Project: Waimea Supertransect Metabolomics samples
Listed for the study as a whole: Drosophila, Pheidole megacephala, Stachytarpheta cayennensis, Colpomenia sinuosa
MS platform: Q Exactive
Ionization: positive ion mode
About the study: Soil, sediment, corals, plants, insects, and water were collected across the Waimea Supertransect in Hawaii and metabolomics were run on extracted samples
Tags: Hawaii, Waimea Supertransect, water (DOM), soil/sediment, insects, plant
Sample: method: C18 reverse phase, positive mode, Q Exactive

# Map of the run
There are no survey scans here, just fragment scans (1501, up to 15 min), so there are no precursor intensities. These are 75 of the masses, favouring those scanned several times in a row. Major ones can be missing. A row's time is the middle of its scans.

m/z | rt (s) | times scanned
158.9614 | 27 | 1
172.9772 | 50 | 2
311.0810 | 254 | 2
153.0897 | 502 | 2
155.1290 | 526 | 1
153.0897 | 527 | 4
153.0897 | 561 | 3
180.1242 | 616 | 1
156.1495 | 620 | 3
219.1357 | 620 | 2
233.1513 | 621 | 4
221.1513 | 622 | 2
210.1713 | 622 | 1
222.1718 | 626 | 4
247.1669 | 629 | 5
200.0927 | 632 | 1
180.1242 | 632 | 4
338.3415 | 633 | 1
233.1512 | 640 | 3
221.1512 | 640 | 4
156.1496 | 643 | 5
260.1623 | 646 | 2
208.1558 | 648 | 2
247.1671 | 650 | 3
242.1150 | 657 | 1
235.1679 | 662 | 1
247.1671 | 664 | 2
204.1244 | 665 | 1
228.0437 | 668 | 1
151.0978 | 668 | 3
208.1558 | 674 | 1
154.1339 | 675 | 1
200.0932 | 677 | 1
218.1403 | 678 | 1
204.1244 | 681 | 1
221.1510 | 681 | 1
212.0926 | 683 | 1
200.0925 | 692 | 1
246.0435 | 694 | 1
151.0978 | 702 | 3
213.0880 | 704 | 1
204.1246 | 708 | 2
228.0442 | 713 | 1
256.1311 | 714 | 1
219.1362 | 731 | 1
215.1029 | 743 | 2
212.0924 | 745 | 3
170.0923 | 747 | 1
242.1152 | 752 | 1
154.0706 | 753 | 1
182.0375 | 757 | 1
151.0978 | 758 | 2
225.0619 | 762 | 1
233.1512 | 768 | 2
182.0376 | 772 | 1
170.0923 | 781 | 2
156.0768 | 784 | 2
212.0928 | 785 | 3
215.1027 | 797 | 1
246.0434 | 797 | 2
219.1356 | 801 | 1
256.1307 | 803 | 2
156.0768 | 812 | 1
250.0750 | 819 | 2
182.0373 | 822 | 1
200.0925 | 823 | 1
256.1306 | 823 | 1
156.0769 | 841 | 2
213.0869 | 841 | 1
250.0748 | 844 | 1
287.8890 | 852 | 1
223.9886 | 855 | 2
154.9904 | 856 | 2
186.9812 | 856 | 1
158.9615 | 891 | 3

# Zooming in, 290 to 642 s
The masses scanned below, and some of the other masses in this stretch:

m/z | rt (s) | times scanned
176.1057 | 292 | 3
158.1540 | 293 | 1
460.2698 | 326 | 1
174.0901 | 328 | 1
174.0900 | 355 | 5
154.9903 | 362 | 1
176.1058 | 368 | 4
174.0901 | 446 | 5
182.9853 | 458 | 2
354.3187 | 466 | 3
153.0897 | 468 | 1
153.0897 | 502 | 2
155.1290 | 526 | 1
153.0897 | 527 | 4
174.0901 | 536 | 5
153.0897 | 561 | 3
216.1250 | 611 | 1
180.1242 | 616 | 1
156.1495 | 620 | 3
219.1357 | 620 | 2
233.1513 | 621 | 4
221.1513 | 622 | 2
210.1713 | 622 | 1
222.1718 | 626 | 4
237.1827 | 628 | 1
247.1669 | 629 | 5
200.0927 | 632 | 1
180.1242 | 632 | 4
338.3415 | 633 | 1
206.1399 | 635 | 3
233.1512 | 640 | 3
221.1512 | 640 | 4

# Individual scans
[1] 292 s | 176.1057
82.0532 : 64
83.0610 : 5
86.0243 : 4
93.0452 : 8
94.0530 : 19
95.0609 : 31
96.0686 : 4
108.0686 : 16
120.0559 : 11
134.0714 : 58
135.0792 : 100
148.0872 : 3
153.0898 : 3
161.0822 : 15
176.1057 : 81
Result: Formula: undetermined. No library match.

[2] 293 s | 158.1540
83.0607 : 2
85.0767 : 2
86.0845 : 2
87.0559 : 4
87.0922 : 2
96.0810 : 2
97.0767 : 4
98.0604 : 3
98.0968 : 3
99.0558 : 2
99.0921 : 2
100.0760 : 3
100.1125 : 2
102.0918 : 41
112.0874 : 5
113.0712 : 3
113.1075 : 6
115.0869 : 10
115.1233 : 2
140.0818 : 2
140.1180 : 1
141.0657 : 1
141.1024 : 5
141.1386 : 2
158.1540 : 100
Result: C9H20NO+; most likely C9H19NO as [M+H]+. No structure assigned. (p = 0.80).
Fragment ions:
98.0968 = C6H12N+
100.0760 = C5H10NO+
100.1125 = C6H14N+
102.0918 = C5H12NO+
158.1540 = precursor

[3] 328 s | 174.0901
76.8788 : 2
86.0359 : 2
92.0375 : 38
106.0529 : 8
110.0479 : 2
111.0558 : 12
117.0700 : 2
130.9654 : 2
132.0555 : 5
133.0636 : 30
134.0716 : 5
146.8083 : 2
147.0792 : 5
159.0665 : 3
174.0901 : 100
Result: Neutral losses: HCN to 147.0792. By mass alone: 132.0555 C7H6N3+. Formula: undetermined. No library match.

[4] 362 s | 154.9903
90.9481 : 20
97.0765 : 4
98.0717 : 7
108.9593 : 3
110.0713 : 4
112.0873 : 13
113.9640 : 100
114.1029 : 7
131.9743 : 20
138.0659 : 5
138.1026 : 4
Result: Reads as inorganic or metal-containing ion. (p = 0.80)

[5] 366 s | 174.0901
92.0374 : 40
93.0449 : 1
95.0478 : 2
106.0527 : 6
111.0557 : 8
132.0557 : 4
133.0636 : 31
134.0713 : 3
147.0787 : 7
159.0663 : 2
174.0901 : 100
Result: Neutral losses: HCN to 147.0787. By mass alone: 132.0557 C7H6N3+. Formula: undetermined. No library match.

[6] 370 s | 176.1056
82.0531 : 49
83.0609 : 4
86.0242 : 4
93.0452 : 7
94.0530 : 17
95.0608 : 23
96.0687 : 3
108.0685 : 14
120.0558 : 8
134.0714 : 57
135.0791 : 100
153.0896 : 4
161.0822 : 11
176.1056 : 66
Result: By mass alone: 120.0558 C6H6N3+. Formula: undetermined. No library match.

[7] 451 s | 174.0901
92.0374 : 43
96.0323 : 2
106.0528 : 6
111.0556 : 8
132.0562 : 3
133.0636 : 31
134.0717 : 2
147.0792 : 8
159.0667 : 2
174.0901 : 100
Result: Neutral losses: HCN to 147.0792. Formula: undetermined. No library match.

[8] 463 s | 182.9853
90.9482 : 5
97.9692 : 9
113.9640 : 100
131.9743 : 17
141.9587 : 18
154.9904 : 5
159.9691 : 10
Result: Reads as inorganic or metal-containing ion. (p = 0.80)

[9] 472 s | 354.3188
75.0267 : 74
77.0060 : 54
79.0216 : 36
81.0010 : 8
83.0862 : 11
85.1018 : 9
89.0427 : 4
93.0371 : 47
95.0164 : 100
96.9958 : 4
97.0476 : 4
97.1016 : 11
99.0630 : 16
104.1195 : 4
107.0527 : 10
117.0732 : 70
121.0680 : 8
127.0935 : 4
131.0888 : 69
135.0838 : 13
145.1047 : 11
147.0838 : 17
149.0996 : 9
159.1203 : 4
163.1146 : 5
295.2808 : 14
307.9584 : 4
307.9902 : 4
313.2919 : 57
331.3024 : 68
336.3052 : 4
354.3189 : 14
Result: By mass alone: 97.1016 C7H13+, 85.1018 C6H13+, 83.0862 C6H11+. Formula: undetermined. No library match.

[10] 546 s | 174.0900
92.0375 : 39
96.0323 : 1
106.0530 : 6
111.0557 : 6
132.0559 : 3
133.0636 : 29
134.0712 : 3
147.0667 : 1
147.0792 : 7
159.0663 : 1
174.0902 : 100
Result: Neutral losses: HCN to 147.0792. Formula: undetermined. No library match.

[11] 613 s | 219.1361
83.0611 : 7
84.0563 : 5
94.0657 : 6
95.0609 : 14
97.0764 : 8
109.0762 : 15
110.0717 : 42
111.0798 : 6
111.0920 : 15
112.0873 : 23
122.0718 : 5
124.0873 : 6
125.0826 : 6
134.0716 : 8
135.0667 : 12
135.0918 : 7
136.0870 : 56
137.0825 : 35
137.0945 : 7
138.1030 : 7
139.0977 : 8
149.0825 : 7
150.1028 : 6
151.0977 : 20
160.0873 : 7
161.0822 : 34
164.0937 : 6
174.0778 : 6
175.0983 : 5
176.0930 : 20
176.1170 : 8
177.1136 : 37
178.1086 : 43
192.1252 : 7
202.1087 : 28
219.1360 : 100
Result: Tentative composition C10H15N6+. (p = 0.74).
Fragment ions:
83.0611 = C4H7N2+
84.0563 = C3H6N3+
94.0657 = C6H8N+
95.0609 = C5H7N2+
97.0764 = C5H9N2+
109.0762 = C6H9N2+
110.0717 = C5H8N3+
111.0920 = C6H11N2+
112.0873 = C5H10N3+
125.0826 = C5H9N4+
135.0667 = C6H7N4+
135.0918 = C8H11N2+
137.0825 = C6H9N4+
137.0945 = C7H11N3+•
138.1030 = C7H12N3+
139.0977 = C6H11N4+
149.0825 = C7H9N4+
150.1028 = C8H12N3+
151.0977 = C7H11N4+
160.0873 = C9H10N3+
161.0822 = C8H9N4+
164.0937 = C7H10N5+
174.0778 = C8H8N5+
175.0983 = C9H11N4+
176.0930 = C8H10N5+
178.1086 = C8H12N5+
192.1252 = C9H14N5+
202.1087 = C10H12N5+
219.1360 = precursor

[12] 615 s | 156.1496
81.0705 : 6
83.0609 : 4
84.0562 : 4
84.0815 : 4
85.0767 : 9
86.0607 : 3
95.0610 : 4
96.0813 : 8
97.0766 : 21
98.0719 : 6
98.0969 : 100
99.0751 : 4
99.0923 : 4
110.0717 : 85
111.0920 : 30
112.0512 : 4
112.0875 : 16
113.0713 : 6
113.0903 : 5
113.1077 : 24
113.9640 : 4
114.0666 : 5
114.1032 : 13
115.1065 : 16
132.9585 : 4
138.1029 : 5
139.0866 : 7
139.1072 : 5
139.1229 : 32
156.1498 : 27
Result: C8H18N3+; most likely C8H17N3 as [M+H]+. No structure assigned. (p = 0.82).
Fragment ions:
81.0705 = C6H9+
83.0609 = C4H7N2+
85.0767 = C4H9N2+
96.0813 = C6H10N+
97.0766 = C5H9N2+
98.0719 = C4H8N3+
98.0969 = C6H12N+
99.0923 = C5H11N2+
111.0920 = C6H11N2+
112.0875 = C5H10N3+
113.1077 = C6H13N2+
114.1032 = C5H12N3+
139.1229 = C8H15N2+
156.1498 = precursor

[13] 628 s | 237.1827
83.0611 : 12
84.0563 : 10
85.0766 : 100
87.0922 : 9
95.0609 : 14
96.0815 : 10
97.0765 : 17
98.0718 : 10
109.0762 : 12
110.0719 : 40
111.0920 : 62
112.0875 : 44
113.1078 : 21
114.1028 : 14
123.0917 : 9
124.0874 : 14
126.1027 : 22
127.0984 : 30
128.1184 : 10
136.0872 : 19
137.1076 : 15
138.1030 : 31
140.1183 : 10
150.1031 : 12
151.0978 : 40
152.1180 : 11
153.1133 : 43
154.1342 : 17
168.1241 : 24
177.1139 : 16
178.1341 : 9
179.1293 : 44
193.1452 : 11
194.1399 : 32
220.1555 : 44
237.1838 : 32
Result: Tentative composition C11H21N6+. (p = 0.58).
Fragment ions:
83.0611 = C4H7N2+
84.0563 = C3H6N3+
85.0766 = C4H9N2+
87.0922 = C4H11N2+
95.0609 = C5H7N2+
96.0815 = C6H10N+
97.0765 = C5H9N2+
98.0718 = C4H8N3+
109.0762 = C6H9N2+
110.0719 = C5H8N3+
111.0920 = C6H11N2+
112.0875 = C5H10N3+
113.1078 = C6H13N2+
114.1028 = C5H12N3+
123.0917 = C7H11N2+
126.1027 = C6H12N3+
127.0984 = C5H11N4+
128.1184 = C6H14N3+
137.1076 = C8H13N2+
138.1030 = C7H12N3+
140.1183 = C7H14N3+
150.1031 = C8H12N3+
151.0978 = C7H11N4+
152.1180 = C8H14N3+
153.1133 = C7H13N4+
154.1342 = C8H16N3+
168.1241 = C7H14N5+
178.1341 = C10H16N3+
179.1293 = C9H15N4+
193.1452 = C10H17N4+
194.1399 = C9H16N5+
220.1555 = C11H18N5+
237.1838 = precursor

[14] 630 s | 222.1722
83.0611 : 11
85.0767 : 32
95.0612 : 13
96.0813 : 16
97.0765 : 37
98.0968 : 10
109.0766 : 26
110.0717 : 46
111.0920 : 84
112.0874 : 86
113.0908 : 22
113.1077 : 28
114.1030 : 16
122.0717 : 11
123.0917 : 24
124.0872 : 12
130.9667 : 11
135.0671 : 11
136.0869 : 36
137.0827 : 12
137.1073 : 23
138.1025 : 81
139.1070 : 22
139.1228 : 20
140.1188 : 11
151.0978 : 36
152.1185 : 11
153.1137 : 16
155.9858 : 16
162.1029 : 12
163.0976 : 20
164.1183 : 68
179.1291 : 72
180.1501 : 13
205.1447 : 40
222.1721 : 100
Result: Tentative composition C11H20N5+. Another ion of the same compound would help confirm this. (p = 0.50).
Fragment ions:
83.0611 = C4H7N2+
85.0767 = C4H9N2+
95.0612 = C5H7N2+
96.0813 = C6H10N+
97.0765 = C5H9N2+
98.0968 = C6H12N+
109.0766 = C6H9N2+
110.0717 = C5H8N3+
111.0920 = C6H11N2+
112.0874 = C5H10N3+
113.1077 = C6H13N2+
114.1030 = C5H12N3+
123.0917 = C7H11N2+
135.0671 = C6H7N4+
137.0827 = C6H9N4+
137.1073 = C8H13N2+
138.1025 = C7H12N3+
139.1228 = C8H15N2+
140.1188 = C7H14N3+
151.0978 = C7H11N4+
152.1185 = C8H14N3+
153.1137 = C7H13N4+
162.1029 = C9H12N3+
163.0976 = C8H11N4+
164.1183 = C9H14N3+
179.1291 = C9H15N4+
180.1501 = C10H18N3+
205.1447 = C11H17N4+
222.1721 = precursor

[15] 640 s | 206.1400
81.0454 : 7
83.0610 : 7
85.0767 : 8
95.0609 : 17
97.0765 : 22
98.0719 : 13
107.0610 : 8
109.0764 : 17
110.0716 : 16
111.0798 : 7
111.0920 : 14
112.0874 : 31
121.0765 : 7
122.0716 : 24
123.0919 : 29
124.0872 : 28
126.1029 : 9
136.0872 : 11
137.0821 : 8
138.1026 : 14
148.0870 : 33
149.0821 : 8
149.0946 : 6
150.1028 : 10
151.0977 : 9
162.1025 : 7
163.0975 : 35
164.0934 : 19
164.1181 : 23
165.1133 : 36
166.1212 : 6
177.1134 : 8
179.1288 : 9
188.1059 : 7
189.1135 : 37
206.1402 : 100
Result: Ion formula C10H16N5+; adduct and structure open. This scan alone may not settle the call. (p = 0.94).
Fragment ions:
81.0454 = C4H5N2+
83.0610 = C4H7N2+
85.0767 = C4H9N2+
95.0609 = C5H7N2+
97.0765 = C5H9N2+
98.0719 = C4H8N3+
107.0610 = C6H7N2+
109.0764 = C6H9N2+
110.0716 = C5H8N3+
111.0920 = C6H11N2+
112.0874 = C5H10N3+
121.0765 = C7H9N2+
123.0919 = C7H11N2+
126.1029 = C6H12N3+
137.0821 = C6H9N4+
138.1026 = C7H12N3+
148.0870 = C8H10N3+
149.0821 = C7H9N4+
149.0946 = C8H11N3+•
150.1028 = C8H12N3+
151.0977 = C7H11N4+
162.1025 = C9H12N3+
163.0975 = C8H11N4+
164.0934 = C7H10N5+
164.1181 = C9H14N3+
165.1133 = C8H13N4+
179.1288 = C9H15N4+
188.1059 = C10H12N4+•
189.1135 = C10H13N4+
206.1402 = precursor

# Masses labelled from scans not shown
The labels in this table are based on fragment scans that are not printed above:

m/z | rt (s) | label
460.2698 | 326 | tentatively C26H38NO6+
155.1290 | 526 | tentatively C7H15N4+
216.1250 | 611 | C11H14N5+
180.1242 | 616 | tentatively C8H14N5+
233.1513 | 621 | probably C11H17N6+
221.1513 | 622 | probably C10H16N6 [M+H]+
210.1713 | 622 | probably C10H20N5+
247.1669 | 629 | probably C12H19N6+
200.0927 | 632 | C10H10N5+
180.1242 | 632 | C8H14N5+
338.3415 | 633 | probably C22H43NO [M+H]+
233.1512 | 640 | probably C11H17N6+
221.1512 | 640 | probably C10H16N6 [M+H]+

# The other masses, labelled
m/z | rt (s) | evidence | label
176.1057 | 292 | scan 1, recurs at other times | unknown (perhaps background, or a peak's tail)
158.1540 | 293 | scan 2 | probably C9H19NO [M+H]+
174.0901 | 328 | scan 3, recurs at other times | unknown (perhaps background, or a peak's tail)
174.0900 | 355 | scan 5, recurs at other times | unknown (perhaps background, or a peak's tail)
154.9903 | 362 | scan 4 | probably an inorganic or metal-containing ion
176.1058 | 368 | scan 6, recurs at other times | unknown (perhaps background, or a peak's tail)
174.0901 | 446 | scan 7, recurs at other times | unknown (perhaps background, or a peak's tail)
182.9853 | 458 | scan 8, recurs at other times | probably an inorganic or metal-containing ion (perhaps background, or a peak's tail)
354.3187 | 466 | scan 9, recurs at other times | unknown (perhaps background, or a peak's tail)
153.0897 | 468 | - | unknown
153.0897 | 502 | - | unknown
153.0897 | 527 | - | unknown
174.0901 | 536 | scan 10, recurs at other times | unknown (perhaps background, or a peak's tail)
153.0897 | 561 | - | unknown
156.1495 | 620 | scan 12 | probably C8H17N3 [M+H]+
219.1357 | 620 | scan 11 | tentatively C10H15N6+
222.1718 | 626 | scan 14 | tentatively C11H20N5+
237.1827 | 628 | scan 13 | tentatively C11H21N6+
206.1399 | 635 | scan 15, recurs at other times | probably C10H16N5+ (perhaps background, or a peak's tail)